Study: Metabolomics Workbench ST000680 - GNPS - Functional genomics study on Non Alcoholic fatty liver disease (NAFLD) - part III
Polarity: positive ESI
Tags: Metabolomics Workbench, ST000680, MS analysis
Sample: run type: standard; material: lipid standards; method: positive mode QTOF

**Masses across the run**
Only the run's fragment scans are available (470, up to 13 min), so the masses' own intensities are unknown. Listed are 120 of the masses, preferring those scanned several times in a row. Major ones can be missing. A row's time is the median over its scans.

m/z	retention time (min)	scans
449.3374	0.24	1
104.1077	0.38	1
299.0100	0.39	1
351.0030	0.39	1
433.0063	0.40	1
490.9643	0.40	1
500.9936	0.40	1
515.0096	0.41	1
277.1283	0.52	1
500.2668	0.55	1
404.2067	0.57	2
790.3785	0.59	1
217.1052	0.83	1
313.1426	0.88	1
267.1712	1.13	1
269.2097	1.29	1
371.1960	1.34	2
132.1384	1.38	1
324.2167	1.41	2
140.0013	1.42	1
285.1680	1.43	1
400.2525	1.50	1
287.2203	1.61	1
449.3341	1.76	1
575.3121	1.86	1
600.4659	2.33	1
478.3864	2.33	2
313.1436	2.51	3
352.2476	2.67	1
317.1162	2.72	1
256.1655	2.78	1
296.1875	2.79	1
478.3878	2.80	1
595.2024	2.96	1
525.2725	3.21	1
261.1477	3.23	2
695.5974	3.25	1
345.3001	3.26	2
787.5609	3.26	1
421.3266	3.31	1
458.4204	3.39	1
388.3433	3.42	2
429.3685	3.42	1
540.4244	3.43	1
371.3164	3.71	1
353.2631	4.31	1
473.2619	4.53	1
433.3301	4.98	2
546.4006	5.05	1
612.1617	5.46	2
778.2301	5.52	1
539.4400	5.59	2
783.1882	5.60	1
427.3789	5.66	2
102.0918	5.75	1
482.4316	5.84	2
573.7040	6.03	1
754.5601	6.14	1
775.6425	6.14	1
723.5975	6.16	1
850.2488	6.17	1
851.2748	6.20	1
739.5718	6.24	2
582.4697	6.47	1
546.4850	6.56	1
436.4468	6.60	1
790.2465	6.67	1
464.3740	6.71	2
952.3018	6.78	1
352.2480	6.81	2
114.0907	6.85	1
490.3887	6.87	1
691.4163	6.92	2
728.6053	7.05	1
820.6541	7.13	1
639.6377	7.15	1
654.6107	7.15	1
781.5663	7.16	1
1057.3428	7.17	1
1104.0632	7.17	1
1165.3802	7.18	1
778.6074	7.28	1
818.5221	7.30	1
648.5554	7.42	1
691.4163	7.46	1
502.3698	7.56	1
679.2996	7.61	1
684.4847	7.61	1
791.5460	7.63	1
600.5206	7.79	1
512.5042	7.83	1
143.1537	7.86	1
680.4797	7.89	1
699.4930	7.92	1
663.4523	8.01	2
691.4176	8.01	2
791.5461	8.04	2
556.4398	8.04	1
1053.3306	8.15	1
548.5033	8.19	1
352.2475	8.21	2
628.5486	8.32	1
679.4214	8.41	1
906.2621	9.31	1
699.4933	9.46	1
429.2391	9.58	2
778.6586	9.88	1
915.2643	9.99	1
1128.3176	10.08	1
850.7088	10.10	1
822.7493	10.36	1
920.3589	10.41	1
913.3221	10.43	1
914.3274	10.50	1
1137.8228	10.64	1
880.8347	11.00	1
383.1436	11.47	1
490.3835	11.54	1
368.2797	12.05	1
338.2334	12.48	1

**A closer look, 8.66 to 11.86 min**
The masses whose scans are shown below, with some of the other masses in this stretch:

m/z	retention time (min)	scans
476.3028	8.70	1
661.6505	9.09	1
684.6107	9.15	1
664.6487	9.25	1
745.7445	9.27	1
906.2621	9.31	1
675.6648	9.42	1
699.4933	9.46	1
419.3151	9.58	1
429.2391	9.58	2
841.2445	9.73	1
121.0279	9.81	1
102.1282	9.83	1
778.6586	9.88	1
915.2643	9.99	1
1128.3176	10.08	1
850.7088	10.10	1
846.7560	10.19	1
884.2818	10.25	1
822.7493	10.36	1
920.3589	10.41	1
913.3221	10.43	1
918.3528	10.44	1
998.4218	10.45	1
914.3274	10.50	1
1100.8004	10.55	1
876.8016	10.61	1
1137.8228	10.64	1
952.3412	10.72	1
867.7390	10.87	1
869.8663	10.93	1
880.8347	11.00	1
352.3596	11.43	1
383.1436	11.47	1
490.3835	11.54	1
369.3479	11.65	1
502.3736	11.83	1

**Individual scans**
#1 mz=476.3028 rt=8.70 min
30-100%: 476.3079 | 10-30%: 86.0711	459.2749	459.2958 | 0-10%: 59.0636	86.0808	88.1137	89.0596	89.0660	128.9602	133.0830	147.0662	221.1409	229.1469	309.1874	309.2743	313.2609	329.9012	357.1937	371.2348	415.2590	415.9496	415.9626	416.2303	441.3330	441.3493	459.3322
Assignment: Losses from the precursor: NH3 to 459.2749. Small ions: 89.0596 C4H9O2+. No formula scored well. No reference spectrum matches.

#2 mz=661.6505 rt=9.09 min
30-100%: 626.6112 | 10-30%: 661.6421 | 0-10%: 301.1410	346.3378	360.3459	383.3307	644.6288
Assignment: Best ion formula, uncertain: C44H85O3+. This ion alone may not settle the call.

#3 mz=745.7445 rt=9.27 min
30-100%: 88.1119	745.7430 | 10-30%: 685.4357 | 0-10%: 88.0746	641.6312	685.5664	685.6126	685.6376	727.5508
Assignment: Small ions: 88.1119 C5H14N+, 88.0746 C4H10NO+. No formula scored well. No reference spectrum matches.

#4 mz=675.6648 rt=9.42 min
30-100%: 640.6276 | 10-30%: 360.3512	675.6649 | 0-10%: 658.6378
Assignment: Best ion formula, uncertain: C45H87O3+. This ion alone may not settle the call.

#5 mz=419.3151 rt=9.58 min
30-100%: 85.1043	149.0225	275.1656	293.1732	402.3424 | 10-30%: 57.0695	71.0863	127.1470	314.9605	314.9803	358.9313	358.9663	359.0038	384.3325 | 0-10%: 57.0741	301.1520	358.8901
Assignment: Small ions: 127.1470 C9H19+, 71.0863 C5H11+, 57.0695 C4H9+. No formula scored well. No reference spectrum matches.

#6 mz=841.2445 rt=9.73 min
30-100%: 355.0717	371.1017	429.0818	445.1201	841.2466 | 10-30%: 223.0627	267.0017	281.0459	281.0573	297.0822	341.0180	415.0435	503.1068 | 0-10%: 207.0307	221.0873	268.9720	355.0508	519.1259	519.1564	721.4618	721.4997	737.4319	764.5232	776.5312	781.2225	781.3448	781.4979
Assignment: Likely siloxane background ion. (p = 0.95)

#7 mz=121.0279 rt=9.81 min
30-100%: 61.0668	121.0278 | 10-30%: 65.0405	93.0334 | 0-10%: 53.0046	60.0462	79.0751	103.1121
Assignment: Losses from the precursor: CO to 93.0334. Composition C7H5O2+; not identified further.

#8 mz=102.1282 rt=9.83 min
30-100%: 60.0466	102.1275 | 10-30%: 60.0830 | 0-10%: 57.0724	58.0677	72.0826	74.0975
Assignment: Best ion formula, uncertain: C6H16N+.

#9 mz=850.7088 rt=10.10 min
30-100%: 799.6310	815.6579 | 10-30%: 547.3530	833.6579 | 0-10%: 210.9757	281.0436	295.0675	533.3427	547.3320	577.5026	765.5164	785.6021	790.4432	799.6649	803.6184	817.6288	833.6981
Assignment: Best ion formula, uncertain: C49H97NNaO8+. This ion alone may not settle the call.

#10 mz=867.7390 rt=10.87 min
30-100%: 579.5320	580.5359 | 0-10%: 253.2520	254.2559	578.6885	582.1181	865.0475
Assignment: Best ion formula, uncertain: C56H99O6+.

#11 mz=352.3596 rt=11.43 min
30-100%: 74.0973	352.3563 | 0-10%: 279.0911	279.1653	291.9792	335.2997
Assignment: Small ions: 74.0973 C4H12N+. Formula candidates: C23H46NO+ 0.47. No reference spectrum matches.

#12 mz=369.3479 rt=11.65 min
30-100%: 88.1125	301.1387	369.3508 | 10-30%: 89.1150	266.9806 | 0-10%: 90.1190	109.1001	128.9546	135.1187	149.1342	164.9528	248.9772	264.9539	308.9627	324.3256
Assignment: Losses from the precursor: CH3NO to 324.3256. Small ions: 88.1125 C5H14N+. No formula scored well. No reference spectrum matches.

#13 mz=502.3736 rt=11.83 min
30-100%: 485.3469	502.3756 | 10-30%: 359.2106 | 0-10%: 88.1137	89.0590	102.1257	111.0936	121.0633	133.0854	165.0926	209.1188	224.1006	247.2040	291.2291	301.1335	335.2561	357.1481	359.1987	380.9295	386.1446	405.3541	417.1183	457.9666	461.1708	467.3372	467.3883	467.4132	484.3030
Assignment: Losses from the precursor: NH3 to 485.3469. Ion C27H52NO7+, likely [M+NH4]+ of C27H48O7; structure open. A better scan would help confirm this. (p = 0.82).
Chance of each structure for C27H48O7 [M+NH4]+: CCCCCCC(C)(C)c1ccc(OCCOCCOCCOCCOCCOCCO)cc1: 0.11; CCCCCCCCCc1ccc(OCCOCCOCCOCCOCCOCCO)cc1: 0.10; not listed: 0.79

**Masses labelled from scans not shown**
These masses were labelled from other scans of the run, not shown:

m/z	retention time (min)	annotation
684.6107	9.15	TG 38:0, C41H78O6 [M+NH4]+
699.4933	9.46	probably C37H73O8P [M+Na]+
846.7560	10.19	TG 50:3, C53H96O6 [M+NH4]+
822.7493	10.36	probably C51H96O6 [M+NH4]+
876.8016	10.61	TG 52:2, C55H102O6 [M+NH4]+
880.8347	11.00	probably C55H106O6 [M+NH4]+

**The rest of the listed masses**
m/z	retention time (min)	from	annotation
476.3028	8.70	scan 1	not assigned
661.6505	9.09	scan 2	tentatively C44H85O3+
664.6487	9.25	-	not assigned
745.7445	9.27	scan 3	not assigned
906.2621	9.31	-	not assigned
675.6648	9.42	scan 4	tentatively C45H87O3+
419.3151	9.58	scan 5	not assigned
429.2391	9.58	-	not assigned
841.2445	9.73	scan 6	probably a siloxane background ion
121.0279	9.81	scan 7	probably C7H5O2+
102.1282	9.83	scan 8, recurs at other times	tentatively C6H16N+ (perhaps background, or a peak's tail)
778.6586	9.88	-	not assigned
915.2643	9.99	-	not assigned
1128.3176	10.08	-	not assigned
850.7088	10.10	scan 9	tentatively C49H97NNaO8+
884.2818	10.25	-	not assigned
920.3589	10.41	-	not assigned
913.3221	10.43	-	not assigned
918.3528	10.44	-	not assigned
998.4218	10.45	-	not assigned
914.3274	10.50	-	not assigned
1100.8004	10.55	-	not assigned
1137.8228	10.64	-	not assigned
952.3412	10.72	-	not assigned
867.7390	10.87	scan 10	tentatively C56H99O6+
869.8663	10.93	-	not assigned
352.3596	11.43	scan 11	not assigned
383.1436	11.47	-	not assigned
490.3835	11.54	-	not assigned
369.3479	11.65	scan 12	not assigned
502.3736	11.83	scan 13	probably C27H48O7 [M+NH4]+